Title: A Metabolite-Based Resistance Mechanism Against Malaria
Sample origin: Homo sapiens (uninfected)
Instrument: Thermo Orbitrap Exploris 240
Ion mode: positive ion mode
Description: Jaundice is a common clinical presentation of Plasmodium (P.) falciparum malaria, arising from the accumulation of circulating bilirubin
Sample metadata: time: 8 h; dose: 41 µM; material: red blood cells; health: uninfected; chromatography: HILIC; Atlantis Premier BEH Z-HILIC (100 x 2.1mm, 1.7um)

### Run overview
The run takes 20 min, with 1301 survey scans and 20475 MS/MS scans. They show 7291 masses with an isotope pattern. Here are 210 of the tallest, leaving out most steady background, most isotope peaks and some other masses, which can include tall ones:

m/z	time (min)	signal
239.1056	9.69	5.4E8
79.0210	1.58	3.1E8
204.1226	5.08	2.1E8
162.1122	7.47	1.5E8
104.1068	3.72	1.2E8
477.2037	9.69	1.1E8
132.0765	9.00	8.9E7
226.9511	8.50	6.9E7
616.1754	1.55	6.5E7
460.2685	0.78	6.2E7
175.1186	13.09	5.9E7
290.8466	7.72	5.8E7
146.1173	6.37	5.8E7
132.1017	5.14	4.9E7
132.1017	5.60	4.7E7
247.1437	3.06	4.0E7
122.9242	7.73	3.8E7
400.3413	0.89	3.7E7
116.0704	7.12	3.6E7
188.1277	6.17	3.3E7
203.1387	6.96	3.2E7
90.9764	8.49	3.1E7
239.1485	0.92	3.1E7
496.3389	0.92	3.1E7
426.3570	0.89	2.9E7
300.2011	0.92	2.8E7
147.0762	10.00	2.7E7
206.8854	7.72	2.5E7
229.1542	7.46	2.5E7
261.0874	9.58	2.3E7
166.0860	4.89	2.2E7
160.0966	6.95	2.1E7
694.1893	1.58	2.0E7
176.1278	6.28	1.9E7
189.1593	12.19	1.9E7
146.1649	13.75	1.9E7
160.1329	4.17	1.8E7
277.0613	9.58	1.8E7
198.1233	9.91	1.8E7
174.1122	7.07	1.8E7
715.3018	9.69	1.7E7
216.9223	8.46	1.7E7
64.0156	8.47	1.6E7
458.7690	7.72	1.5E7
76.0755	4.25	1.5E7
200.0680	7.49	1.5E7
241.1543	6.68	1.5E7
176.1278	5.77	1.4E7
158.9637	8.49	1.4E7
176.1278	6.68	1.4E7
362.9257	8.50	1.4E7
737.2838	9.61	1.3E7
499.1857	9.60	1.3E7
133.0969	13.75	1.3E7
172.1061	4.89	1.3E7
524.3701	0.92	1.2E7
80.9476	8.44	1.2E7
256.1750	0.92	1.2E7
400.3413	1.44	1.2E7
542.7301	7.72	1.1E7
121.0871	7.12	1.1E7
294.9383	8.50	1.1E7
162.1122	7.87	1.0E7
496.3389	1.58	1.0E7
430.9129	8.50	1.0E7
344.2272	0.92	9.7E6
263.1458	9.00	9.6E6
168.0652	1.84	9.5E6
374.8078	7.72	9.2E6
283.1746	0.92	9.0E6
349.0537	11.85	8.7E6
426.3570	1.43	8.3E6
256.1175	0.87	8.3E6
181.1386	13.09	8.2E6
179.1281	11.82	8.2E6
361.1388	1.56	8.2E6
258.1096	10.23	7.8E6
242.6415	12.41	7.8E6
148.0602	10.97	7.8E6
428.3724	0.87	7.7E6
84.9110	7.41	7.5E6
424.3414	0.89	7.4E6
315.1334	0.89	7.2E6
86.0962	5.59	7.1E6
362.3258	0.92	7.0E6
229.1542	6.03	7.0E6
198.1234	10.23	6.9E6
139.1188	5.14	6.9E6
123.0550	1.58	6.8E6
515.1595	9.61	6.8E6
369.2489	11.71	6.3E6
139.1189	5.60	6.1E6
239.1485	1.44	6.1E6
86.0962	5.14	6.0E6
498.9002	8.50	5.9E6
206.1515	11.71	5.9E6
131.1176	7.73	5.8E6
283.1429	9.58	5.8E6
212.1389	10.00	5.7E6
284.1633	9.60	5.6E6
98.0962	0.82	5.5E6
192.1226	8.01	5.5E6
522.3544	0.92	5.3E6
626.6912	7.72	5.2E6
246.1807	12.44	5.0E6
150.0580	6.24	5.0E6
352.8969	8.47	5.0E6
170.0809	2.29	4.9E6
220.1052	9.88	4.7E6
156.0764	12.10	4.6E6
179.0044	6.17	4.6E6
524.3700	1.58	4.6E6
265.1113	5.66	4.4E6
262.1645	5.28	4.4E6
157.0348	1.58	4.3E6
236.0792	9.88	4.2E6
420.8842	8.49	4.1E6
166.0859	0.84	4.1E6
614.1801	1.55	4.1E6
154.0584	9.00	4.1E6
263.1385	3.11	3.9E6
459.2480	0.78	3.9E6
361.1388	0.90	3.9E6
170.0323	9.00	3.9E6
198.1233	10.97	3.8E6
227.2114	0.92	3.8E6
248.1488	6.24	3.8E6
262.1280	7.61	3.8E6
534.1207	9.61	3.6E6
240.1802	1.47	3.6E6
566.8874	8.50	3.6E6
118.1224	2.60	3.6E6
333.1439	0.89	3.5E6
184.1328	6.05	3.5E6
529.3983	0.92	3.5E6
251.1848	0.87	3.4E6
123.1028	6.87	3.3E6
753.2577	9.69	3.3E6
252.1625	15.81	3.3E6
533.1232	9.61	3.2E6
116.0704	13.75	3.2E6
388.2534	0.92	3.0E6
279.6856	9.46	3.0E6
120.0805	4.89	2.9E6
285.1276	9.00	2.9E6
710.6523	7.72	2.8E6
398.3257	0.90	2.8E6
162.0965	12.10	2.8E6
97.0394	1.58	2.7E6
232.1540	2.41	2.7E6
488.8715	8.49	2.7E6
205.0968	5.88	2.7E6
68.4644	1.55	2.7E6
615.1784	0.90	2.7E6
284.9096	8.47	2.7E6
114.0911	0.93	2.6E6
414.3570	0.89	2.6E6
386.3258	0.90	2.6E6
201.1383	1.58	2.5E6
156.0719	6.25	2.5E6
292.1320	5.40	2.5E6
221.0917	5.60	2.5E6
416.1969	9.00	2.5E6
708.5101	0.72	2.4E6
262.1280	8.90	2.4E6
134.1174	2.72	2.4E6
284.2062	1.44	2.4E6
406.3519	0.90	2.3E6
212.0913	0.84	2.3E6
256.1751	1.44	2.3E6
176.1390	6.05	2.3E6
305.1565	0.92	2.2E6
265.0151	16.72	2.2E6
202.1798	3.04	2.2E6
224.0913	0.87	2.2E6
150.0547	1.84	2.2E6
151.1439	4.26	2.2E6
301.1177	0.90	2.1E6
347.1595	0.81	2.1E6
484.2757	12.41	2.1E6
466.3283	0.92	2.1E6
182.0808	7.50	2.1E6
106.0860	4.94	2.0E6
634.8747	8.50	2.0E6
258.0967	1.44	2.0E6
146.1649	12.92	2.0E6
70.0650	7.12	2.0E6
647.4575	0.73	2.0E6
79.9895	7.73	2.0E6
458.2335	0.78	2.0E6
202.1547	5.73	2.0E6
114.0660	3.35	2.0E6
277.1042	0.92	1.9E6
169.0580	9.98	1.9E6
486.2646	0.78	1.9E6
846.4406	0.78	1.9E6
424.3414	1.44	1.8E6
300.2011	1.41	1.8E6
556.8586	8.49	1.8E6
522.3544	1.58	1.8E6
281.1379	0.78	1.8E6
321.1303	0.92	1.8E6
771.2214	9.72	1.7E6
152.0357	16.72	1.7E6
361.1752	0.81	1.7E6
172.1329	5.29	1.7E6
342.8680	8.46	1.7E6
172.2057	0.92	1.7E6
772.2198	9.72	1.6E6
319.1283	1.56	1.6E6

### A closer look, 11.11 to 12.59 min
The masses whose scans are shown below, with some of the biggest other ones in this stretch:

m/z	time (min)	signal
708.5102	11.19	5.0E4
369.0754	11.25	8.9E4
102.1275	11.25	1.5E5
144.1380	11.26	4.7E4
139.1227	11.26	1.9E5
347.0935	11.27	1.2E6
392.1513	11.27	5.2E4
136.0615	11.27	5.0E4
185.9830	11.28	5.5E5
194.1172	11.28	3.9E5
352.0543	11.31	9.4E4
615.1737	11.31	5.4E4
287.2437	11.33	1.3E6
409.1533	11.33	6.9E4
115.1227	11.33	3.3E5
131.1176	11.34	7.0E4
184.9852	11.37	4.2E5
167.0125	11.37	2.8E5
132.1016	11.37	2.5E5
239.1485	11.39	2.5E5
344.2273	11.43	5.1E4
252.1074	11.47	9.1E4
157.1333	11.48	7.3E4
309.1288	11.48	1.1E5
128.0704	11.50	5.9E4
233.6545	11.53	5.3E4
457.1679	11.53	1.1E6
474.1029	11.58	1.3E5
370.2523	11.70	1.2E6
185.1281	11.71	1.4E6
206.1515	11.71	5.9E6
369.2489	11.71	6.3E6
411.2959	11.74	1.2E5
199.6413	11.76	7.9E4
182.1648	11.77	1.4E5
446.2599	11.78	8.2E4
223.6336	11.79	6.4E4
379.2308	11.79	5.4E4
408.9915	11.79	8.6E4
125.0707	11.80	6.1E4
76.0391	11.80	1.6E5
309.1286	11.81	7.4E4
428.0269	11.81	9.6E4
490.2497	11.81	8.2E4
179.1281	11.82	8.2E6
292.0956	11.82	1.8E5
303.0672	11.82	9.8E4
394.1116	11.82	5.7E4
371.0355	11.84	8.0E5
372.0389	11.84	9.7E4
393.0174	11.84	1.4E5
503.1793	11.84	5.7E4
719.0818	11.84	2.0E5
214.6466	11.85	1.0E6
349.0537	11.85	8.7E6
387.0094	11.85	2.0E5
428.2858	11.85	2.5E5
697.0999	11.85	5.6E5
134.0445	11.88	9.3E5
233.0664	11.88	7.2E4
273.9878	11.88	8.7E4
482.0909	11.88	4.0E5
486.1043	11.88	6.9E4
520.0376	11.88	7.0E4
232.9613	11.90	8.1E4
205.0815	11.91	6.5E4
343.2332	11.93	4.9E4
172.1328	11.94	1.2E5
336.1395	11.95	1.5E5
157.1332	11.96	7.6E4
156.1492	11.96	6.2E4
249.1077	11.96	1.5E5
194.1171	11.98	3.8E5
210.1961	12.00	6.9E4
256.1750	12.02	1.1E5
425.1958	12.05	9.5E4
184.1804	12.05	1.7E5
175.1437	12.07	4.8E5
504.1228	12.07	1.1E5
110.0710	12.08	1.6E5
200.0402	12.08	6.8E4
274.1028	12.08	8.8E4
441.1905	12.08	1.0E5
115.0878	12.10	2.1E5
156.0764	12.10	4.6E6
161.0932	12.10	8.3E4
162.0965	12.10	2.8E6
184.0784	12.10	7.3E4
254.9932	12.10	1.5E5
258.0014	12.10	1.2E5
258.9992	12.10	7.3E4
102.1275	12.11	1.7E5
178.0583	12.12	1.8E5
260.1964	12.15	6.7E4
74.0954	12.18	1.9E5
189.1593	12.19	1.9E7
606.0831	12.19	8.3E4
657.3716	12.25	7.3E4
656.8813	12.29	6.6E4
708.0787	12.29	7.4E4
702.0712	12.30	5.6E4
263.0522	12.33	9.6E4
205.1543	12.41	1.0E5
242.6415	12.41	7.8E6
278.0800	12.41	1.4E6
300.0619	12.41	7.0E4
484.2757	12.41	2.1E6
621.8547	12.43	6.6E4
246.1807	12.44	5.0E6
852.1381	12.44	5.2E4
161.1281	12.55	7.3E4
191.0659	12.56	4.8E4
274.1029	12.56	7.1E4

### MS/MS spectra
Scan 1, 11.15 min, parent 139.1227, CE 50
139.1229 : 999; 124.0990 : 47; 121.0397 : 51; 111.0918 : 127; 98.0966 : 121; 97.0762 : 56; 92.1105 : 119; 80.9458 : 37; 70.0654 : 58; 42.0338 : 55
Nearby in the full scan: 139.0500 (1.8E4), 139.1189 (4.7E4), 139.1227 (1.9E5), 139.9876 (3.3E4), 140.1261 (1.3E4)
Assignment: The ion is C8H15N2+. Estimated probability 1.00.

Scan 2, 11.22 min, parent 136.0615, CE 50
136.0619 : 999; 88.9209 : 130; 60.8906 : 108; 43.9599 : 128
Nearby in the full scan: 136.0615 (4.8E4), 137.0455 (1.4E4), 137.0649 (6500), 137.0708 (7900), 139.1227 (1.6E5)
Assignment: Best ion formula, uncertain: C5H6N5+.

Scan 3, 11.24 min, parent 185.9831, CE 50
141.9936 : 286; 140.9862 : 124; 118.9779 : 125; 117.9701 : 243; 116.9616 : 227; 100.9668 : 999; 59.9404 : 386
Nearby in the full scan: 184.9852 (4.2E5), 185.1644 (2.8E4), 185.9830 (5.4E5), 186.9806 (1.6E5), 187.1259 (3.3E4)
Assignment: Reads as inorganic or metal-containing ion. Estimated probability 0.80.

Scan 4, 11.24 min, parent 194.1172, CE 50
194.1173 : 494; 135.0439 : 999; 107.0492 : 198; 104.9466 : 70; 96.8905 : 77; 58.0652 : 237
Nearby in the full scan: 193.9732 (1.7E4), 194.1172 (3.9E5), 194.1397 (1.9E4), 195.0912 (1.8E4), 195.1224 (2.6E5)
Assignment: Neutral losses: C3H9N to 135.0439.

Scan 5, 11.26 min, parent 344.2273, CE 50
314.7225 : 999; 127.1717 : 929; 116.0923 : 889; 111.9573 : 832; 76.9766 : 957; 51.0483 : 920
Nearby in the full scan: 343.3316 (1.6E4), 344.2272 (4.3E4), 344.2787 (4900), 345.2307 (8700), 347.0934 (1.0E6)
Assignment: Best ion formula, uncertain: C14H34NO8+. This scan alone may not settle the call. Some main peaks are unassigned, so the spectrum may be mixed.

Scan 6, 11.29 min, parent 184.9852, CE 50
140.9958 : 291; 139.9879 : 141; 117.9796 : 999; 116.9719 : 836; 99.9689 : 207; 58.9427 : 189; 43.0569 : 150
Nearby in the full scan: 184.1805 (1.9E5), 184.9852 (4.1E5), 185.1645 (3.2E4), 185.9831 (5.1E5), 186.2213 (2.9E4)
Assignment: Reads as inorganic or metal-containing ion. Estimated probability 0.80.

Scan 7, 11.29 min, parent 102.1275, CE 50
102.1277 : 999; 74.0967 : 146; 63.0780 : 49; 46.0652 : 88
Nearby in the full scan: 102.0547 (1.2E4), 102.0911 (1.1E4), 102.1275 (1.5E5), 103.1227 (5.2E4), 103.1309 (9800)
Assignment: Neutral losses: C2H4 to 74.0967, C4H8 to 46.0652. Ion C6H16N+, likely [M+H]+ of C6H15N; structure open. Estimated probability 0.83.
Ranked candidates for C6H15N [M+H]+: Triethylamine, CCN(CC)CC (0.46) | hexylamine, CCCCCCN (0.05) | something else (0.49)

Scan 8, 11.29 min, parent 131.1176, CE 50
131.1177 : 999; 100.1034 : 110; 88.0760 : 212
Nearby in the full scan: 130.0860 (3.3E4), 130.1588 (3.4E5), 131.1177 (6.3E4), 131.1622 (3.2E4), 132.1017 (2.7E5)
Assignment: The ion is C6H15N2O+. This scan alone may not settle the call. Estimated probability 0.98.

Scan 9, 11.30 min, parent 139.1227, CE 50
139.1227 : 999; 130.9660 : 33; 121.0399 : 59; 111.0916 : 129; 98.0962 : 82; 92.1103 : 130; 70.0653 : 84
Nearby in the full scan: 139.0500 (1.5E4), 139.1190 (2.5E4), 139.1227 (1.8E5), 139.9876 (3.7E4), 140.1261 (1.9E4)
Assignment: Neutral losses: C2H4 to 111.0916. The ion is C8H15N2+. Estimated probability 0.99.

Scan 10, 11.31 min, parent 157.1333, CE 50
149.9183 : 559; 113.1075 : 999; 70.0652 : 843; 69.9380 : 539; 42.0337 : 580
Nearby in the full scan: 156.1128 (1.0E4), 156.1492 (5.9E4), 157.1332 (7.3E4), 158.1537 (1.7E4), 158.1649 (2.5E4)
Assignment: Ion C8H17N2O+, likely [M+H]+ of C8H16N2O; structure open. Estimated probability 0.78.

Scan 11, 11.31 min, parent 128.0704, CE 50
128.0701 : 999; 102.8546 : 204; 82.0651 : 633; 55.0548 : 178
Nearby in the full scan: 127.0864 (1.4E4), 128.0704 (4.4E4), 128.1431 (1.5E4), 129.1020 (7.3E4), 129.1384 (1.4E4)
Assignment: Neutral losses: CH2O2 to 82.0651. Ion C6H10NO2+, likely [M+H]+ of C6H9NO2; structure open. Estimated probability 0.77.
Ranked candidates for C6H9NO2 [M+H]+: 4-Methylene-proline, C=C1CNC(C(=O)O)C1 (0.16) | 2,3,4,5-tetrahydropyridine-2-carboxylic acid, O=C(O)C1CCCC=N1 (0.10) | [(2R)-4-methylidenepyrrolidin-2-yl] formate, C=C1CNC(OC=O)C1 (0.04) | Baikiain, O=C(O)C1CC=CCN1 (0.03) | something else (0.67)

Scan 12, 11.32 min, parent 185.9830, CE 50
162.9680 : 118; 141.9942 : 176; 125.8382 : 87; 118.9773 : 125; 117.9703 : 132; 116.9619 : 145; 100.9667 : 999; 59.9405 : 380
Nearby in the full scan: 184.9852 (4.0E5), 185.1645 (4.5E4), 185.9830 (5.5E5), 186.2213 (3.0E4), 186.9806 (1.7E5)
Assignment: Reads as inorganic or metal-containing ion. Estimated probability 0.80.

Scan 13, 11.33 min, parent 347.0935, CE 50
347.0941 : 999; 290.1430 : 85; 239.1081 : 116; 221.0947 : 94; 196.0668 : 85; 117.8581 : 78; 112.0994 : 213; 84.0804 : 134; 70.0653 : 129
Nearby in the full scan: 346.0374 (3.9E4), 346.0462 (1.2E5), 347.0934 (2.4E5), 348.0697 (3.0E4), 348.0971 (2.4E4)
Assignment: Ion C10H23N2O7S2+, likely [M+H]+ of C10H22N2O7S2; structure open. Estimated probability 0.90.
Ranked candidates for C10H22N2O7S2 [M+H]+: O=S(=O)(O)CCOCCN1CCN(CCS(=O)(=O)O)CC1 (in silico) (0.19) | O=S(=O)(O)CCOS(=O)(=O)CCN1CCN(CCO)CC1 (0.11) | something else (0.70)

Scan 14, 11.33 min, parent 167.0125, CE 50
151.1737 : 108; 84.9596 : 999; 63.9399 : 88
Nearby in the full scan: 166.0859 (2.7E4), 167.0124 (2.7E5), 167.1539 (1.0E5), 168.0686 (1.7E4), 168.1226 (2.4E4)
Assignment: Probably not a sample metabolite as such: calcium adduct ion, CaC5H7N2O2+. This scan alone may not settle the call. Estimated probability 0.87.

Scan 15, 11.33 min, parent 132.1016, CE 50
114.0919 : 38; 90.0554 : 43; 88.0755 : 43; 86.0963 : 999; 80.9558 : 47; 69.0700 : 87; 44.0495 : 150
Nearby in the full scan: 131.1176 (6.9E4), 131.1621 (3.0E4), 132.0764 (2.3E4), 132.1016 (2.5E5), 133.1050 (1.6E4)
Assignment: Neutral losses: CH2O2 to 86.0963. [M+H]+ of C6H13NO2; probably Leucine, CC(C)CC(N)C(=O)O or a near isomer. Estimated probability 0.81.

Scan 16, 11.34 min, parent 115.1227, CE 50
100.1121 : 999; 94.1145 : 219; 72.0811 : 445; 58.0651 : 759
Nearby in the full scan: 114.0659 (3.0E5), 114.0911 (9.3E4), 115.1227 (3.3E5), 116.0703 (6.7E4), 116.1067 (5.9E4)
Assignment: The ion is C6H15N2+.

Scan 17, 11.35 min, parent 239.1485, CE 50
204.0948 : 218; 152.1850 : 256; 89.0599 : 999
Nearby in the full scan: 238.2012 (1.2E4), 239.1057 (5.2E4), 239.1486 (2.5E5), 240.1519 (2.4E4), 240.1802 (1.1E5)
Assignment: Tentatively pentaethylene glycol, OCCOCCOCCOCCOCCO (C10H22O6, [M+H]+). Estimated probability 0.50.
Ranked candidates for C10H22O6 [M+H]+: pentaethylene glycol, OCCOCCOCCOCCOCCO (0.50) | something else (0.50)

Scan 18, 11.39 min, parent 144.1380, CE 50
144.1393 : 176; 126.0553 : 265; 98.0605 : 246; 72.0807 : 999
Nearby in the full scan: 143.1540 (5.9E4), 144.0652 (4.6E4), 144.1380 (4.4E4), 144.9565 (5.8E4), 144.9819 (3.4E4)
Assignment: The ion is C8H18NO+. Estimated probability 1.00.

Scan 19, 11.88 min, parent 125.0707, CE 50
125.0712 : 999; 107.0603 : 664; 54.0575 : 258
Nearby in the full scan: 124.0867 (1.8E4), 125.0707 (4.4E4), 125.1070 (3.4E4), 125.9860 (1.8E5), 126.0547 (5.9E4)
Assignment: Neutral losses: H2O to 107.0603. Ion C6H9N2O+, likely [M+H]+ of C6H8N2O; structure open. This scan alone may not settle the call. Estimated probability 0.91.
Ranked candidates for C6H8N2O [M+H]+: 2,4-diaminophenol, Nc1ccc(O)c(N)c1 (0.21) | 4-aminopyridine-3-methanol, Nc1ccncc1CO (0.10) | 1H-1,4-diazepin-2-ylmethanol, OCC1=CN=CC=CN1 (0.06) | 5-Methyl-2-pyrazinemethanol, Cc1cnc(CO)cn1 (0.04) | something else (0.59)

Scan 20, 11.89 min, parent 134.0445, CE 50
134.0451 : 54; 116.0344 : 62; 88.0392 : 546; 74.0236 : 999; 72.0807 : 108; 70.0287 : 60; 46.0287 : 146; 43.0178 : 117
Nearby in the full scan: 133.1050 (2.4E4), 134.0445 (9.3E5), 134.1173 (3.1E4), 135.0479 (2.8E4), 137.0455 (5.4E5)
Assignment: Putatively Aspartic acid (C4H7NO4, [M+H]+): NC(CC(=O)O)C(=O)O

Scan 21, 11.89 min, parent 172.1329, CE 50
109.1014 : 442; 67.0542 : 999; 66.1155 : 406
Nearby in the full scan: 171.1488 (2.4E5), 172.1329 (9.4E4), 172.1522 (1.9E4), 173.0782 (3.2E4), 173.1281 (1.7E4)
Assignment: The ion is C9H18NO2+. Estimated probability 1.00.

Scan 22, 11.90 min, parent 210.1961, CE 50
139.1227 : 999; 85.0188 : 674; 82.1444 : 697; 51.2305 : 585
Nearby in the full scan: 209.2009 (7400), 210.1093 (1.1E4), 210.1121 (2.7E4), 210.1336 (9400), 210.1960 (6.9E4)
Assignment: Best ion formula, uncertain: C12H24N3+. This scan alone may not settle the call. Some main peaks are unassigned, so the spectrum may be mixed.

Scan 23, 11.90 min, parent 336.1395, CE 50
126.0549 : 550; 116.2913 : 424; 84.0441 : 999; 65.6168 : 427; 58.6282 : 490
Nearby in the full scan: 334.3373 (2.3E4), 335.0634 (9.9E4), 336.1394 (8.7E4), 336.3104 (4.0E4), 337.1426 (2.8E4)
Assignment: [M+H]+ of C12H21N3O8; probably Aspartylglycosamine, CC(=O)NC1C(NC(=O)CC(N)C(=O)O)OC(CO)C(O)C1O or a near isomer. Estimated probability 0.72.
Ranked candidates for C12H21N3O8 [M+H]+: Aspartylglycosamine, CC(=O)NC1C(NC(=O)CC(N)C(=O)O)OC(CO)C(O)C1O (0.48) | CC(=O)NC1C(NC(CC(N)=O)C(=O)O)OC(CO)C(O)C1O (0.03) | something else (0.49)

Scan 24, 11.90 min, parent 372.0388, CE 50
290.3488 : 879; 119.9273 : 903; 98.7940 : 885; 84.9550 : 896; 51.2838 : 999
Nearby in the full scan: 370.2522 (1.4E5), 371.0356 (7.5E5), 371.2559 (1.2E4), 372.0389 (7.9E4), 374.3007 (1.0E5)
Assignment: The ion is C10H13N4NaO8P+. The selected precursor is its M+1 isotope peak.

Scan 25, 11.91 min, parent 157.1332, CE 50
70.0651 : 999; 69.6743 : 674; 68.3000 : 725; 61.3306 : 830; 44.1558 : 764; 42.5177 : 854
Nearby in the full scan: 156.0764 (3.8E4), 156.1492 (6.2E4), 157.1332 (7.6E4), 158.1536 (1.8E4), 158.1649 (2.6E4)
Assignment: The ion is C8H17N2O+. This scan alone may not settle the call. Some main peaks are unassigned, so the spectrum may be mixed.

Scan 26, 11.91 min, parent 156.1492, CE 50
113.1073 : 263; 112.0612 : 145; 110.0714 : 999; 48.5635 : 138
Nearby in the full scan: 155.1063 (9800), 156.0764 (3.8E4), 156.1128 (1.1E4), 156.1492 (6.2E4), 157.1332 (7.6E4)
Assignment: The ion is C8H18N3+. This scan alone may not settle the call. Some main peaks are unassigned, so the spectrum may be mixed.

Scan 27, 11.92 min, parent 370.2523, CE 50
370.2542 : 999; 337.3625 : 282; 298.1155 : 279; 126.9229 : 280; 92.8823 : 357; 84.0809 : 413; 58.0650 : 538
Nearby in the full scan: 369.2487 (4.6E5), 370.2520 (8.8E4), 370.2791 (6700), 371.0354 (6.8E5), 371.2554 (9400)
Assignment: Best ion formula, uncertain: C18H33N4O4+. The selected precursor is its M+1 isotope peak.

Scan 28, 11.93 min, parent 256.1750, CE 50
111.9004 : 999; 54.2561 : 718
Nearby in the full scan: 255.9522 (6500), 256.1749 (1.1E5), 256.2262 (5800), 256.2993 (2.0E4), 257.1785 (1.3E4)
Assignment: Best ion formula, uncertain: C10H26NO6+. This ion alone may not settle the call. Some main peaks are unassigned, so the spectrum may be mixed.

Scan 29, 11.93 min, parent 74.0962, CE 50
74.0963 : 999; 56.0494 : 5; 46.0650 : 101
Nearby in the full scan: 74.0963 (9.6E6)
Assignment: Neutral losses: C2H4 to 46.0650. The ion is C4H12N+. May be an in-source fragment. Estimated probability 1.00.

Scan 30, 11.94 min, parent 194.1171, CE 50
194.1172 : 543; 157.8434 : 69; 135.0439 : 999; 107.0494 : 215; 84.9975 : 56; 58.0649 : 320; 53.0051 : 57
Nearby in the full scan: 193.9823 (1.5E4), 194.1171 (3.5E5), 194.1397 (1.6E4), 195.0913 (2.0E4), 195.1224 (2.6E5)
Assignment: Neutral losses: C3H9N to 135.0439.

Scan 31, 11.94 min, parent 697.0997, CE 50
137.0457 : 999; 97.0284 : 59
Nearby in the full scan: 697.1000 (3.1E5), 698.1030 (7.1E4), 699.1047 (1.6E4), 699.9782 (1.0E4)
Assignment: Tentatively Inosine-5'-monophosphate, O=c1nc[nH]c2c1ncn2C1OC(COP(=O)(O)O)C(O)C1O or a related isomer (C10H13N4O8P, [2M+H]+). This ion alone may not settle the call. Estimated probability 0.60.

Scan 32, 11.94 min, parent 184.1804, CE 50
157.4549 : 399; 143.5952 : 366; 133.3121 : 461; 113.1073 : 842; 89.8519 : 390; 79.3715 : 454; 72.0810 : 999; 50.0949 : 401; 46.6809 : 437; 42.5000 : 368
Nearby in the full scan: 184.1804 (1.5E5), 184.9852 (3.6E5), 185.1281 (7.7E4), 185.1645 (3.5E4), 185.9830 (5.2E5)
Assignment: Ion C10H22N3+, likely [M+H]+ of C10H21N3; structure open. Some main peaks are unassigned, so the spectrum may be mixed.

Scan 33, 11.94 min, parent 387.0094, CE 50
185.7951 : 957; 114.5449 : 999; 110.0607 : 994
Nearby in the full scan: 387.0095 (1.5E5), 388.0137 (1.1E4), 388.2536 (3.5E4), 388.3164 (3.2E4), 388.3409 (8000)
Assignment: The ion is C10H13KN4O8P+. This ion alone may not settle the call. Some main peaks are unassigned, so the spectrum may be mixed.

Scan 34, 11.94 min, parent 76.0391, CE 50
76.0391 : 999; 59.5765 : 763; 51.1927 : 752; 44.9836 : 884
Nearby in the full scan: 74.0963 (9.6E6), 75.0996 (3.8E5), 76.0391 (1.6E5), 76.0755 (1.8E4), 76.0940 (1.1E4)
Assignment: Best ion formula, uncertain: C2H6NO2+. This scan alone may not settle the call. Some main peaks are unassigned, so the spectrum may be mixed.

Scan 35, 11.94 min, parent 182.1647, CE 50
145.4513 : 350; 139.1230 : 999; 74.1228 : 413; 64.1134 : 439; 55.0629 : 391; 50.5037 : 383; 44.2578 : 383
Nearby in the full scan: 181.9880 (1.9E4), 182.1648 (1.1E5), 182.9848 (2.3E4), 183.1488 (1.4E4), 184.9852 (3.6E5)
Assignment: The ion is C10H20N3+. This scan alone may not settle the call. Some main peaks are unassigned, so the spectrum may be mixed.

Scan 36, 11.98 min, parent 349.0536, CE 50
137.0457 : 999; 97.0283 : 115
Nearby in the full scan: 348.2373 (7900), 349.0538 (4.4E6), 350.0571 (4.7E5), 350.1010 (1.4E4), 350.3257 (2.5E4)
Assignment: Comes out with scan 31, and together they fit one molecule, C10H13N4O8P, as [2M+H]+ there and [M+H]+ here. [M+H]+, C10H13N4O8P, O=P(O)(O)OCC1OC(n2cnc3c(O)ncnc32)C(O)C1O, Inosine-5'-monophosphate [level 2]

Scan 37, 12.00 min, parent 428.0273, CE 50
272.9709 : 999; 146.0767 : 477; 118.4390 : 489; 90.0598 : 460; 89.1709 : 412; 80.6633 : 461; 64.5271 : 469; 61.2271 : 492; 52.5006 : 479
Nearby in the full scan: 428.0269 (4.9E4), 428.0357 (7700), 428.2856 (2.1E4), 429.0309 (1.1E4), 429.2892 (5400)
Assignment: Reads as inorganic or metal-containing ion. This scan alone may not settle the call. Estimated probability 0.78.

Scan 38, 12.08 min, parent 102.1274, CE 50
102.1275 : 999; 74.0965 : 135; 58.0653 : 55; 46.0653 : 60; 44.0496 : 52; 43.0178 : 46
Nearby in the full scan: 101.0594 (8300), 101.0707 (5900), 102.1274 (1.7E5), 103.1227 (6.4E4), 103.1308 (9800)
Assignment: Ion C6H16N+, likely [M+H]+ of C6H15N; structure open. Estimated probability 0.92.
Ranked candidates for C6H15N [M+H]+: Triethylamine, CCN(CC)CC (0.41) | N,N-dimethylbutylamine, CCCCN(C)C (0.04) | something else (0.55)

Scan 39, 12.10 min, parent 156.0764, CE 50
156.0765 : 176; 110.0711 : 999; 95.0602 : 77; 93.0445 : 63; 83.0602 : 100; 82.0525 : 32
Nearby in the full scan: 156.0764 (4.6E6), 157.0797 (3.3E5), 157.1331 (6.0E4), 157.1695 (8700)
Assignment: [M+H]+ of histidine (C6H9N3O2); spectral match. NC(Cc1cnc[nH]1)C(=O)O

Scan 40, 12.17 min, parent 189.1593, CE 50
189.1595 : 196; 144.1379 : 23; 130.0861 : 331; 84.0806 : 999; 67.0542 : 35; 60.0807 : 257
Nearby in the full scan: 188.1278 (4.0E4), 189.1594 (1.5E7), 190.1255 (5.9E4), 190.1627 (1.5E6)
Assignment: Putatively Nepsilon,nepsilon,nepsilon-trimethyllysine (C9H20N2O2, [M+H]+): C[N+](C)(C)CCCCC(N)C(=O)[O-]

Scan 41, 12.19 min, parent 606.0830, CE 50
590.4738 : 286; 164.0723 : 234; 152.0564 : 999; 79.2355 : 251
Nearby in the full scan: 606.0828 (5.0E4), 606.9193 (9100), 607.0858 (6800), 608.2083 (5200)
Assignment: [M+H]+ of C16H25N5O16P2: Guanosine diphosphate mannose, Nc1nc2c(ncn2C2OC(COP(=O)(O)OP(=O)(O)OC3OC(CO)C(O)C(O)C3O)C(O)C2O)c(=O)[nH]1, or an isomer much like it. Estimated probability 0.90.
Ranked candidates for C16H25N5O16P2 [M+H]+: Guanosine diphosphate mannose, Nc1nc2c(ncn2C2OC(COP(=O)(O)OP(=O)(O)OC3OC(CO)C(O)C(O)C3O)C(O)C2O)c(=O)[nH]1 (0.49) | Nc1nc2c(ncn2C2OC(COP(=O)(OC(CO)C(O)C(O)C(O)C=O)OP(=O)(O)O)C(O)C2O)c(=O)[nH]1 (0.06) | Nc1nc2c(ncn2C2OC(C(OP(=O)(O)OP(=O)(O)O)C3OC(CO)C(O)C(O)C3O)C(O)C2O)c(=O)[nH]1 (0.04) | NC1=NC(=O)C2N=CN(C3OC(COP(=O)(O)OP(=O)(O)OC4OC(CO)C(O)C(O)C4O)C(O)C3O)C2=N1 (0.03) | something else (0.38)

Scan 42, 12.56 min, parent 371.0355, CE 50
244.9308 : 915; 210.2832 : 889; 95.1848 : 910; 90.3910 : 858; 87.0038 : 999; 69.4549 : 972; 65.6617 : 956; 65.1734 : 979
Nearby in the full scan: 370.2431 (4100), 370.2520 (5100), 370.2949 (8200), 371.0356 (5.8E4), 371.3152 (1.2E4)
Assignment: This mass peaks at the same time as that of scan 36, and the two masses fit one molecule, C10H13N4O8P, as [M+H]+ there and [M+Na]+ here. The ion is then C10H13N4NaO8P+.

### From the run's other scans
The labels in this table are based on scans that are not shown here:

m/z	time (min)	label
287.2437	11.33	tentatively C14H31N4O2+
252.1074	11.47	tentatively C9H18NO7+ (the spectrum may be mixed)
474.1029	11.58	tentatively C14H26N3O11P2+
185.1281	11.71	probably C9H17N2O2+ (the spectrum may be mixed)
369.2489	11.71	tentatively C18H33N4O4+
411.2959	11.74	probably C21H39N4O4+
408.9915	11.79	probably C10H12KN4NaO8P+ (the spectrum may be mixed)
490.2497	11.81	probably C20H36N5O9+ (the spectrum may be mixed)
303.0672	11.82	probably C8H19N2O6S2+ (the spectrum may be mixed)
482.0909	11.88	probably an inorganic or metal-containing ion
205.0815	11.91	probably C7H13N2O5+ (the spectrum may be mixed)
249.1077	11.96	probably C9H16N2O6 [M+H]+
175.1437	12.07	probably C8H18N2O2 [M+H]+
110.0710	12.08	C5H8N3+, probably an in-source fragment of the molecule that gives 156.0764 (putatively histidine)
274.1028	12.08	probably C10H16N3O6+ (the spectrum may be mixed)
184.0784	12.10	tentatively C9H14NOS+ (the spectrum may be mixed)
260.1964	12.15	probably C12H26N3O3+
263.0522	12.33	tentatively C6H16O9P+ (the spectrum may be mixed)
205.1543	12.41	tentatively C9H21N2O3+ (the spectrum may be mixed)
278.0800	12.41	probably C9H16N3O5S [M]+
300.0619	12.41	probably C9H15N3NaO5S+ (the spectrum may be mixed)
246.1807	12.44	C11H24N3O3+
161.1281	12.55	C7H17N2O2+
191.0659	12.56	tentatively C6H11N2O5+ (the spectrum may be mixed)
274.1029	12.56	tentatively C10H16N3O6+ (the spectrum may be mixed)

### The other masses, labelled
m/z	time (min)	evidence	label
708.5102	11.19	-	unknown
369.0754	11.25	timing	probably [M+Na]+ of the molecule that gives 347.0935 (C10H22N2O7S2)
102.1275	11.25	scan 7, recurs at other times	probably C6H15N [M+H]+ (perhaps background, or a peak's tail)
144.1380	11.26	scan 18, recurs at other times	C8H18NO+ (perhaps background, or a peak's tail)
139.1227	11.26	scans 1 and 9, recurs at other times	C8H15N2+ (perhaps background, or a peak's tail)
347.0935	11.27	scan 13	probably C10H22N2O7S2 [M+H]+
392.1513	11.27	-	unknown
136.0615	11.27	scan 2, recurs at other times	tentatively C5H6N5+ (perhaps background, or a peak's tail)
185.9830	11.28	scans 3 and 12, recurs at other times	probably an inorganic or metal-containing ion (perhaps background, or a peak's tail)
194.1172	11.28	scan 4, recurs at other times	unknown (perhaps background, or a peak's tail)
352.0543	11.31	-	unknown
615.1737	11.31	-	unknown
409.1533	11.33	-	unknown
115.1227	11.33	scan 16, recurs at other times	probably C6H15N2+ (perhaps background, or a peak's tail)
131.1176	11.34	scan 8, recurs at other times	probably C6H15N2O+ (perhaps background, or a peak's tail)
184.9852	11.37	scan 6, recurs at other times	probably an inorganic or metal-containing ion (perhaps background, or a peak's tail)
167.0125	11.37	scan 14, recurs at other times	probably a calcium adduct ion (perhaps background, or a peak's tail)
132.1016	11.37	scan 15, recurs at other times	likely Leucine or an isomer, C6H13NO2 [M+H]+ (perhaps background, or a peak's tail)
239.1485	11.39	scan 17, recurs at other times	tentatively pentaethylene glycol, C10H22O6 [M+H]+, usually a lab contaminant (perhaps background, or a peak's tail)
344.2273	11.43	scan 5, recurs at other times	tentatively C14H34NO8+ (the spectrum may be mixed) (perhaps background, or a peak's tail)
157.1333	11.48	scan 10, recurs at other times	probably C8H16N2O [M+H]+ (perhaps background, or a peak's tail)
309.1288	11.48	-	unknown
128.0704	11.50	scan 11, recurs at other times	probably C6H9NO2 [M+H]+ (perhaps background, or a peak's tail)
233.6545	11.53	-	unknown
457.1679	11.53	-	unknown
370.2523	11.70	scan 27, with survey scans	probably an isotope peak of 369.2489
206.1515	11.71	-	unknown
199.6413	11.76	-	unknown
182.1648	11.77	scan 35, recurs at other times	probably C10H20N3+ (the spectrum may be mixed) (perhaps background, or a peak's tail)
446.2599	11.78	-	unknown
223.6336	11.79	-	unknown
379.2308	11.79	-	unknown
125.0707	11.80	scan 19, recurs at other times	probably C6H8N2O [M+H]+ (perhaps background, or a peak's tail)
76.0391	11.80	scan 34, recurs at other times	tentatively C2H6NO2+ (the spectrum may be mixed) (perhaps background, or a peak's tail)
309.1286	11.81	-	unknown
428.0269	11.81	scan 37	probably an inorganic or metal-containing ion
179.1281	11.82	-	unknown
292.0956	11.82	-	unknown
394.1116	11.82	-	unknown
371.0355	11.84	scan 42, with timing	probably [M+Na]+ of the molecule that gives 349.0537 (putatively Inosine-5'-monophosphate)
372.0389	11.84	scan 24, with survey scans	probably an isotope peak of 371.0355
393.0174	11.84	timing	probably [M+2Na-H]+ of the molecule that gives 349.0537 (putatively Inosine-5'-monophosphate)
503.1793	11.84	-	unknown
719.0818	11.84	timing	probably [2M+Na]+ of the molecule that gives 349.0537 (putatively Inosine-5'-monophosphate)
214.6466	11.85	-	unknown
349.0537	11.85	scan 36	putatively Inosine-5'-monophosphate, C10H13N4O8P [M+H]+
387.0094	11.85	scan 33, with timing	probably [M+K]+ of the molecule that gives 349.0537 (putatively Inosine-5'-monophosphate)
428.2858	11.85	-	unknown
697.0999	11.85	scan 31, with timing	probably [2M+H]+ of the molecule that gives 349.0537 (putatively Inosine-5'-monophosphate)
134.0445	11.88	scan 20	putatively Aspartic acid, C4H7NO4 [M+H]+
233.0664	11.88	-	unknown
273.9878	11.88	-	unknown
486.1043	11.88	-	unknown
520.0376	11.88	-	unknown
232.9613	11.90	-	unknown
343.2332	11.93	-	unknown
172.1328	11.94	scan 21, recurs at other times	C9H18NO2+ (perhaps background, or a peak's tail)
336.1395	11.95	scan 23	likely Aspartylglycosamine or an isomer, C12H21N3O8 [M+H]+
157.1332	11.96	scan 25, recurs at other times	probably C8H17N2O+ (the spectrum may be mixed) (perhaps background, or a peak's tail)
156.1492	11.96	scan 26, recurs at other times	probably C8H18N3+ (the spectrum may be mixed) (perhaps background, or a peak's tail)
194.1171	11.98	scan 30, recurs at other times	unknown (perhaps background, or a peak's tail)
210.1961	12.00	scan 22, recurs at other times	tentatively C12H24N3+ (the spectrum may be mixed) (perhaps background, or a peak's tail)
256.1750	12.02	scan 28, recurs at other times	tentatively C10H26NO6+ (the spectrum may be mixed) (perhaps background, or a peak's tail)
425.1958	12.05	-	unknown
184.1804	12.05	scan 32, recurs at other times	probably C10H21N3 [M+H]+ (the spectrum may be mixed) (perhaps background, or a peak's tail)
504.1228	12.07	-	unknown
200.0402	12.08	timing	probably [M+2Na-H]+ of the molecule that gives 156.0764 (putatively histidine)
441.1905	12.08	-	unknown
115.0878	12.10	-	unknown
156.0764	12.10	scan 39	putatively histidine, C6H9N3O2 [M+H]+
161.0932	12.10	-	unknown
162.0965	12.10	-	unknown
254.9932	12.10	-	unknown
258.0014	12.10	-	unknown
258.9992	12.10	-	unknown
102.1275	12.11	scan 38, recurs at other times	probably C6H15N [M+H]+ (perhaps background, or a peak's tail)
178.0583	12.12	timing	probably [M+Na]+ of the molecule that gives 156.0764 (putatively histidine)
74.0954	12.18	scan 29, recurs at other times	C4H12N+ (perhaps background, or a peak's tail)
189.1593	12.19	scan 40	putatively Nepsilon,nepsilon,nepsilon-trimethyllysine, C9H20N2O2 [M+H]+
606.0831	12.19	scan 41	Guanosine diphosphate mannose or an isomer, C16H25N5O16P2 [M+H]+
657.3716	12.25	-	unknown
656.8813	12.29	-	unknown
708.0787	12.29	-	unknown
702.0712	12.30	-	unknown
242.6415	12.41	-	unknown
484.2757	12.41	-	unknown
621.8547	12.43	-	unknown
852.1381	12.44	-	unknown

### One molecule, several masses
- At 11.27 min, 2 masses probably come from one molecule, C10H22N2O7S2: 347.0935 [M+H]+ and 369.0754 [M+Na]+.
- At 11.85 min, 6 masses probably come from one molecule, putatively Inosine-5'-monophosphate (C10H13N4O8P): 349.0537 [M+H]+, 371.0355 [M+Na]+, 387.0094 [M+K]+, 393.0174 [M+2Na-H]+, 697.0999 [2M+H]+ and 719.0818 [2M+Na]+.
- At 12.10 min, 4 masses probably come from one molecule, putatively histidine (C6H9N3O2): 156.0764 [M+H]+, 178.0583 [M+Na]+, 200.0402 [M+2Na-H]+ and 110.0710 fragment.